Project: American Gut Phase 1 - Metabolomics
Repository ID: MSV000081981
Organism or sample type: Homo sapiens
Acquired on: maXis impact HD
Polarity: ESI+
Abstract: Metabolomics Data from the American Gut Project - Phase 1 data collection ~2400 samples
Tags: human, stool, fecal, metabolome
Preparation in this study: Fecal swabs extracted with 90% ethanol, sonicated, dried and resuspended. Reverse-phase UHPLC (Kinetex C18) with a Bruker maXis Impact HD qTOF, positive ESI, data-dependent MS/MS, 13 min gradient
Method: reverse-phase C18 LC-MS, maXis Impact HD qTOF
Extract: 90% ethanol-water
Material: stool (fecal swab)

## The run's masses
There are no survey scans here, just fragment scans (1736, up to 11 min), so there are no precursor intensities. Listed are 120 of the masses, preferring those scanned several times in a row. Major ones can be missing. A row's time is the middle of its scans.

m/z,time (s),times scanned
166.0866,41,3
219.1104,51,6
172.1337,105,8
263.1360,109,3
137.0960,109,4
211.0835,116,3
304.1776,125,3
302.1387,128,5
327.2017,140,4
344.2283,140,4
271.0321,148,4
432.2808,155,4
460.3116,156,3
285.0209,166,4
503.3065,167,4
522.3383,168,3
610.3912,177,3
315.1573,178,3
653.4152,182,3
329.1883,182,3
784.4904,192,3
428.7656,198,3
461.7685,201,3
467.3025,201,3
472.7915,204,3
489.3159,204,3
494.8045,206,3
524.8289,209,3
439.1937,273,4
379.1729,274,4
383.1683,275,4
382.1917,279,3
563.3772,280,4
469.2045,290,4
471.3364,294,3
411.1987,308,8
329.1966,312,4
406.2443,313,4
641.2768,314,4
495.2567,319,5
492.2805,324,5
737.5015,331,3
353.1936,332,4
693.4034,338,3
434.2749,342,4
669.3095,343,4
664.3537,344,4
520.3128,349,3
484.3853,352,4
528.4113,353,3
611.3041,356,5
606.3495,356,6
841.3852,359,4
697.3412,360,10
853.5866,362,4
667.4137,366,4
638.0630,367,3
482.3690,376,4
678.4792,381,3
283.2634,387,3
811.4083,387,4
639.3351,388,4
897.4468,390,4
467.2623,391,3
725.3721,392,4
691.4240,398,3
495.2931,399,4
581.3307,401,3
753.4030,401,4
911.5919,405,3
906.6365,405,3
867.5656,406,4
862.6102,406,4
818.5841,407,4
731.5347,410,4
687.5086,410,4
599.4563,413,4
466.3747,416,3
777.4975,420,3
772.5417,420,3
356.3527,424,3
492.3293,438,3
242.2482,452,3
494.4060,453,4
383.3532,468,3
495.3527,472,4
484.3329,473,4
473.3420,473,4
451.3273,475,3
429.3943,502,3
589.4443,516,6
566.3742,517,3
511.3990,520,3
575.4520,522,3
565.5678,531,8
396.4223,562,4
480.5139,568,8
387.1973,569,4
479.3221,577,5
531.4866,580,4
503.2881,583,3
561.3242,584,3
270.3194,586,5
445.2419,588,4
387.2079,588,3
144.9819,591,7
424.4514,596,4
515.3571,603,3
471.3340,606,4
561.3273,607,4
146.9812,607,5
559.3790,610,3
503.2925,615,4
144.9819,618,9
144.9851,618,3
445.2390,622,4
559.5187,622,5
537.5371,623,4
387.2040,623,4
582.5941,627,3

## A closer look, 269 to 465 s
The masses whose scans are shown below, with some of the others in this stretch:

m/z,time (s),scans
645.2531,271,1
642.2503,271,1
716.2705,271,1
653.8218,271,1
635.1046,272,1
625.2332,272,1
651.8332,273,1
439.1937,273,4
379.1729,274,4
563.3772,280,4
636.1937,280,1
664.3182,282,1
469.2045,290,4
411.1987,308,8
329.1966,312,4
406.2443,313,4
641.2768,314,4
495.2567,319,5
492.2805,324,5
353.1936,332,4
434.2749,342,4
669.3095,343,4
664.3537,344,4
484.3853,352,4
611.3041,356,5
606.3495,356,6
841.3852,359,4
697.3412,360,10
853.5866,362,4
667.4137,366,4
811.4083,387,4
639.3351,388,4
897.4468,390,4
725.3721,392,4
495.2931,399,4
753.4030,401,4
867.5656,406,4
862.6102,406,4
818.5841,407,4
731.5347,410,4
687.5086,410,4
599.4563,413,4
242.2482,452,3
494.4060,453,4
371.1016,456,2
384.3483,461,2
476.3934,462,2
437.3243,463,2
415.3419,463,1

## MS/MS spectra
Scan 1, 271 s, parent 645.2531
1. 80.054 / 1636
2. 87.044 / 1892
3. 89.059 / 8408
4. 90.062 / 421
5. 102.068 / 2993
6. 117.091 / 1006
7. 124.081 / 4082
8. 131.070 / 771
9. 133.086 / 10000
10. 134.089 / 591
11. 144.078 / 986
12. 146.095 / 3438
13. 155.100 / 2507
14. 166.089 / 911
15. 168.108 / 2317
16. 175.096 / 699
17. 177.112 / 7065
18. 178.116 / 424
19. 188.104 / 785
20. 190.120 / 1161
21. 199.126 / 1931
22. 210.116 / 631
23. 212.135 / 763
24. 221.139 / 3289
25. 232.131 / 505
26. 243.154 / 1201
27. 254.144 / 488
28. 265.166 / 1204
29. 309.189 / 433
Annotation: Small ions: 89.059 C4H9O2+, 87.044 C4H7O2+. Commonly read as 89.059 (polyethylene glycol unit), though other structures fit.

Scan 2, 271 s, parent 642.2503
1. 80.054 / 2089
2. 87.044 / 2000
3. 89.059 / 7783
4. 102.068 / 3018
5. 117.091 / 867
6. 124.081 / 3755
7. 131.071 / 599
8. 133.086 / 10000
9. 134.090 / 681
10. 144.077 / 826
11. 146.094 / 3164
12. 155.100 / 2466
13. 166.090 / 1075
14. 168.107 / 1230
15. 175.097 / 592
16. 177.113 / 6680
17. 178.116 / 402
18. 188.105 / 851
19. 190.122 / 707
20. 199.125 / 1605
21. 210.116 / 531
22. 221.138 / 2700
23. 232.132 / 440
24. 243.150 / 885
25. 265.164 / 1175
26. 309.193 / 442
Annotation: Small ions: 131.071 C6H11O3+, 117.091 C6H13O2+, 89.059 C4H9O2+, 87.044 C4H7O2+. Commonly read as 89.059 (polyethylene glycol unit), though other structures fit.

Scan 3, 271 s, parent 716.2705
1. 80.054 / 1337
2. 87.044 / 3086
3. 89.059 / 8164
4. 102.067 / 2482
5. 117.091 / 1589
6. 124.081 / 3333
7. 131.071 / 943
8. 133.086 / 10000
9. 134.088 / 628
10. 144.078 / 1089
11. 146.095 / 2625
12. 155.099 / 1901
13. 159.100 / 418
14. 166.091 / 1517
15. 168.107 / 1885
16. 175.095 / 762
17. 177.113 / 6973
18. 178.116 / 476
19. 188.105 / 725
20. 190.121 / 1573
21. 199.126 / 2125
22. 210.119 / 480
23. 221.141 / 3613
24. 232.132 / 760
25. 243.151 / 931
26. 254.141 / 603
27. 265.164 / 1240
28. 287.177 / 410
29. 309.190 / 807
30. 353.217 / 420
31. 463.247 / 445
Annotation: Small ions: 117.091 C6H13O2+, 89.059 C4H9O2+, 87.044 C4H7O2+. Commonly read as 89.059 (polyethylene glycol unit), though other structures fit.

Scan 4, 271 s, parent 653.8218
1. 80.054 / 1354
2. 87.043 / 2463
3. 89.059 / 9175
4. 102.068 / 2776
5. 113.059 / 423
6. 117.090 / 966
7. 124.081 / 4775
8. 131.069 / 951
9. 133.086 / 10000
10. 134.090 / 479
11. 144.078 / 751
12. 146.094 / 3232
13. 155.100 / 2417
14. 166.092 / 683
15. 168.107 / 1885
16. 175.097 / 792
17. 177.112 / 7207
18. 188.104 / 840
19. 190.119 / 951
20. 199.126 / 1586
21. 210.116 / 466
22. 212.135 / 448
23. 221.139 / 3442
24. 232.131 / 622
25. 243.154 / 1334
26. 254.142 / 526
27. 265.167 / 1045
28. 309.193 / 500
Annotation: Small ions: 89.059 C4H9O2+, 87.043 C4H7O2+. Commonly read as 89.059 (polyethylene glycol unit), though other structures fit.

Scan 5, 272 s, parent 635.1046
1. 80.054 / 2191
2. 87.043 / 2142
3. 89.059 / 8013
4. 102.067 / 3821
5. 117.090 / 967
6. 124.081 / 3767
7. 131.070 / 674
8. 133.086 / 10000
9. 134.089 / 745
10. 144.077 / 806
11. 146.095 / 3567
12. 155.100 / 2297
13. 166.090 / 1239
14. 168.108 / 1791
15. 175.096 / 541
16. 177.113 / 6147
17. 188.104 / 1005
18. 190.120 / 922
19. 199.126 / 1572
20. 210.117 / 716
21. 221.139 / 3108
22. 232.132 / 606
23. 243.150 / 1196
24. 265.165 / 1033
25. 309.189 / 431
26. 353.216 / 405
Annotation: Small ions: 89.059 C4H9O2+, 87.043 C4H7O2+. Commonly read as 89.059 (polyethylene glycol unit), though other structures fit.

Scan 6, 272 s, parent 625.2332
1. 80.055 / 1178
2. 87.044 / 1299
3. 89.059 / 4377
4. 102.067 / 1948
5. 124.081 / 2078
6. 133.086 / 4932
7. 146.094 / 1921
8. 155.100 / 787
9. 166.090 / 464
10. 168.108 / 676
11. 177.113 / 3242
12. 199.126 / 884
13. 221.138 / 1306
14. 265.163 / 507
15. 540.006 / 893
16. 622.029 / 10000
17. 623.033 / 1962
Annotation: Small ions: 89.059 C4H9O2+, 87.044 C4H7O2+. Commonly read as 89.059 (polyethylene glycol unit), though other structures fit.

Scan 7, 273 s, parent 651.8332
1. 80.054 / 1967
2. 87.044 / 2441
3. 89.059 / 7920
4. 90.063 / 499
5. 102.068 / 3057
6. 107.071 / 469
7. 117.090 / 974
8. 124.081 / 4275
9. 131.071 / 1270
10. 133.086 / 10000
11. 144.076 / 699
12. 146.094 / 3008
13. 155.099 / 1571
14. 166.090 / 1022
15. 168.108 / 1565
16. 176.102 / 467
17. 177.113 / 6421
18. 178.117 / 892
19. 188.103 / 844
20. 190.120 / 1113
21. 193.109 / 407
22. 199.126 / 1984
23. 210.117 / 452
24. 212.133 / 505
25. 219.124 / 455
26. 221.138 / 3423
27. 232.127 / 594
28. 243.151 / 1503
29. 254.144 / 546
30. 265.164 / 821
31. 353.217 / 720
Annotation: Small ions: 144.076 C5H10N3O2+, 89.059 C4H9O2+, 87.044 C4H7O2+. Commonly read as 89.059 (polyethylene glycol unit), though other structures fit.

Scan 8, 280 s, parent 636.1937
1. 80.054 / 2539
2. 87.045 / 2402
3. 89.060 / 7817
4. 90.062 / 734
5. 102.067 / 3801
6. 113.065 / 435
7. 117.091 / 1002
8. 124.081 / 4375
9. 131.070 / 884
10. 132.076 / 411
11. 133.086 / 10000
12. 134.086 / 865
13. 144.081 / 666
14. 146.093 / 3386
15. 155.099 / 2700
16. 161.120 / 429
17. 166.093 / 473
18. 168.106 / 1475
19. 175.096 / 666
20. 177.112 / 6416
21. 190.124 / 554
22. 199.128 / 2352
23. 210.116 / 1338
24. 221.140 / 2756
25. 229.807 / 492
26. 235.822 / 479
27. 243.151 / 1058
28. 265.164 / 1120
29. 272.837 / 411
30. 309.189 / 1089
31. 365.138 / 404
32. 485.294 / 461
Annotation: Small ions: 144.081 C10H10N+, 89.060 C4H9O2+, 87.045 C4H7O2+. Commonly read as 89.060 (polyethylene glycol unit), though other structures fit.

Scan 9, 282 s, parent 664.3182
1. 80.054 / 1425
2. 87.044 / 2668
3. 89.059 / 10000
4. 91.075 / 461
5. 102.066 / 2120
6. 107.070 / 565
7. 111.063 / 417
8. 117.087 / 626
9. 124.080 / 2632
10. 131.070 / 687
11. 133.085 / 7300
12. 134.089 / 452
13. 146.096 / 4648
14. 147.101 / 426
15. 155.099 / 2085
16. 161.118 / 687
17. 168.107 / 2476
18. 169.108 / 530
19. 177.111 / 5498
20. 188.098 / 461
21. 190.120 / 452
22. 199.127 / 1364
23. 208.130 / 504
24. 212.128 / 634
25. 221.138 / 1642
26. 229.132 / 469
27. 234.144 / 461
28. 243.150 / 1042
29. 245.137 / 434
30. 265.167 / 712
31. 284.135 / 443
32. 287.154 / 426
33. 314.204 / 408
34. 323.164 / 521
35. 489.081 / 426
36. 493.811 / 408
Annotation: Ion formula probably C30H50NO15+. (p = 0.58).
Peak assignments:
  87.044: C4H7O2+
  89.059: C4H9O2+
  91.075: C4H11O2+
  107.070: C4H11O3+
  131.070: C6H11O3+
  146.096: C10H12N+
  212.128: C11H18NO3+
  245.137: C12H21O5+
  284.135: C10H22NO8+
  323.164: C21H23O3+

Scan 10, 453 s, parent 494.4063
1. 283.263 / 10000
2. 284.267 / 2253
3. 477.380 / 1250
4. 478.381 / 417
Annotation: Composition C26H56NO7+; not identified further. Much of the strong signal is not assigned to this ion.

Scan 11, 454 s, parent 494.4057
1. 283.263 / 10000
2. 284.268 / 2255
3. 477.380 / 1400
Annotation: Composition C26H56NO7+; not identified further. Much of the strong signal is not assigned to this ion.

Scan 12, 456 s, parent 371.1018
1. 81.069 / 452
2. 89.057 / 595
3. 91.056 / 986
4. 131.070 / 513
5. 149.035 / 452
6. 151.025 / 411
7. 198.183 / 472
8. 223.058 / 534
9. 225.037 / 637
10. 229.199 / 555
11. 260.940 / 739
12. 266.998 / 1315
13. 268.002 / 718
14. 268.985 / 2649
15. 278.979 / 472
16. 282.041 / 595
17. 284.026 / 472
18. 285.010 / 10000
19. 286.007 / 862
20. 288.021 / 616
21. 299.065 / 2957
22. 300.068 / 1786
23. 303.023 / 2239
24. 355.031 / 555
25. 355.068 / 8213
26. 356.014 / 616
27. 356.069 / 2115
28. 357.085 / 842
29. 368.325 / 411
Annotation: Reads as siloxane background ion. (p = 0.95)

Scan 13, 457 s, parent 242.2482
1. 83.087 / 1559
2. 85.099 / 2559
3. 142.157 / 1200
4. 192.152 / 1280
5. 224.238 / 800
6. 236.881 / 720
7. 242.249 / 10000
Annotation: Ion formula probably C15H32NO+.

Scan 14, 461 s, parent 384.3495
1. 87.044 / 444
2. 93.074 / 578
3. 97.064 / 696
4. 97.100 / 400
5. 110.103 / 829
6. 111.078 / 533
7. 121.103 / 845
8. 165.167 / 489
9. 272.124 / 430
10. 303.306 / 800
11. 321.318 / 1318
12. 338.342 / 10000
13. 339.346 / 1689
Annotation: Composition C23H46NO3+; not identified further. A better scan would help confirm this. (p = 0.96).
Peak assignments:
  87.044: C4H7O2+
  97.064: C6H9O+
  97.100: C7H13+
  338.342: C22H44NO+ loss of CH2O2

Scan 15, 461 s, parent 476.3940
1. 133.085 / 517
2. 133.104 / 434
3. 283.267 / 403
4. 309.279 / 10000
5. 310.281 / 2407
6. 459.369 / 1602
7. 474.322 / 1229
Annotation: Composition C26H54NO6+; not identified further. Much of the strong signal is not assigned to this ion.

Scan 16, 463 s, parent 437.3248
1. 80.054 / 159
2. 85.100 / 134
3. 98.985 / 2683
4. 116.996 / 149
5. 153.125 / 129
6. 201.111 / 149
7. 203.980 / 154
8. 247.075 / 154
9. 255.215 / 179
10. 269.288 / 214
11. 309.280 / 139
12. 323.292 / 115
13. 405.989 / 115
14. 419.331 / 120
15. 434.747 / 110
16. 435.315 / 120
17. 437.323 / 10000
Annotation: Ion formula probably C24H46NaO5+. This ion alone may not settle the call. (p = 0.67).
Peak assignments:
  85.100: C6H13+
  153.125: C8H18NaO+
  201.111: C10H17O4+
  323.292: C19H40NaO2+ loss of C5H6O3
  437.323: precursor

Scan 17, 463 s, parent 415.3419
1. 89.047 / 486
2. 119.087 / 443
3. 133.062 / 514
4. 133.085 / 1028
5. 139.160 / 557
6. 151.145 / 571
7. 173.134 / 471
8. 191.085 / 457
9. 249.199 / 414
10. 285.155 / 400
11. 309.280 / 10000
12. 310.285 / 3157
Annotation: Tentatively 2-[2-(2-hydroxyethoxy)ethoxy]ethyl (Z)-octadec-9-enoate, CCCCCCCCC=CCCCCCCCC(=O)OCCOCCOCCO or a related isomer (C24H46O5, [M+H]+). (p = 0.55). Likely class: Fatty Acyls. A better scan would help confirm this.
Peak assignments:
  309.280: C20H37O2+ loss of C4H10O3

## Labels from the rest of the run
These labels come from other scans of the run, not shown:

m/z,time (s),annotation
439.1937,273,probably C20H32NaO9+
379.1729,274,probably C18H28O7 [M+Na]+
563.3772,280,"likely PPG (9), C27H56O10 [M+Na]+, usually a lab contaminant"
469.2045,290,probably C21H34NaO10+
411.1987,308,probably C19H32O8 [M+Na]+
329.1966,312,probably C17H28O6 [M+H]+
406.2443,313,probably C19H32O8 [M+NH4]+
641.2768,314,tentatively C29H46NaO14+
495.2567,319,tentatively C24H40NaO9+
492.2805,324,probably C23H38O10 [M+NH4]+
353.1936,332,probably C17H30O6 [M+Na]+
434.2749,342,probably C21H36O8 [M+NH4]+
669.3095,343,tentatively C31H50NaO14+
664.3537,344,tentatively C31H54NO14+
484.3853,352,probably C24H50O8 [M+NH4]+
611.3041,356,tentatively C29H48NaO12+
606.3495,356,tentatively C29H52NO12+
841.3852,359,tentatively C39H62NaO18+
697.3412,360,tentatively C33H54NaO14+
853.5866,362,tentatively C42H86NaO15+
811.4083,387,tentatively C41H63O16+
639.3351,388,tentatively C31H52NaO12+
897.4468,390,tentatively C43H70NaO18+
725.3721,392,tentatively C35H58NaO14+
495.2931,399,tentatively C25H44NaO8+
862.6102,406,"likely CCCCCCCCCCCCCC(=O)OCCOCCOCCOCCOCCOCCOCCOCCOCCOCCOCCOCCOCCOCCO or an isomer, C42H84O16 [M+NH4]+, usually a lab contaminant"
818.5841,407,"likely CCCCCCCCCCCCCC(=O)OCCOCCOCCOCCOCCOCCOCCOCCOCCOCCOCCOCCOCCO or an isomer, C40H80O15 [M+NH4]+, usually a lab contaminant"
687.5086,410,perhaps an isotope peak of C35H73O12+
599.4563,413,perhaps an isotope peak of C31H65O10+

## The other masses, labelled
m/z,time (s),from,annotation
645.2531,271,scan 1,unknown
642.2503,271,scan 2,unknown
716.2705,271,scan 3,unknown
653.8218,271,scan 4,unknown
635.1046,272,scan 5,unknown
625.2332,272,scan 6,unknown
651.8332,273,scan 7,unknown
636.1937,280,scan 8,unknown
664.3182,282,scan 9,tentatively C30H50NO15+
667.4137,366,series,"likely a PEG-type polymer or detergent, in a series 44.026 Da apart in neutral mass"
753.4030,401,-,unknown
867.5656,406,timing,"probably [M+Na]+ of the molecule that gives 862.6102 (C42H84O16), usually a lab contaminant"
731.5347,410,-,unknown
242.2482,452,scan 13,tentatively C15H32NO+
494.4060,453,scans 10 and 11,probably C26H56NO7+ (the spectrum may be mixed)
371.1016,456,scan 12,probably a siloxane background ion
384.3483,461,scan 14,probably C23H46NO3+
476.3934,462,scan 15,probably C26H54NO6+ (the spectrum may be mixed)
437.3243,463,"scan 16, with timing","probably [M+Na]+ of the molecule that gives 415.3419 (C24H46O5), usually a lab contaminant"
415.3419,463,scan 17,"tentatively 2-[2-(2-hydroxyethoxy)ethoxy]ethyl (Z)-octadec-9-enoate or an isomer, C24H46O5 [M+H]+, usually a lab contaminant"

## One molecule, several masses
- At 406 s, 2 masses probably come from one molecule, likely CCCCCCCCCCCCCC(=O)OCCOCCOCCOCCOCCOCCOCCOCCOCCOCCOCCOCCOCCOCCO or an isomer (C42H84O16), usually a lab contaminant: 862.6102 [M+NH4]+ and 867.5656 [M+Na]+.
- At 463 s, 2 masses probably come from one molecule, tentatively 2-[2-(2-hydroxyethoxy)ethoxy]ethyl (Z)-octadec-9-enoate or an isomer (C24H46O5), usually a lab contaminant: 415.3419 [M+H]+ and 437.3243 [M+Na]+.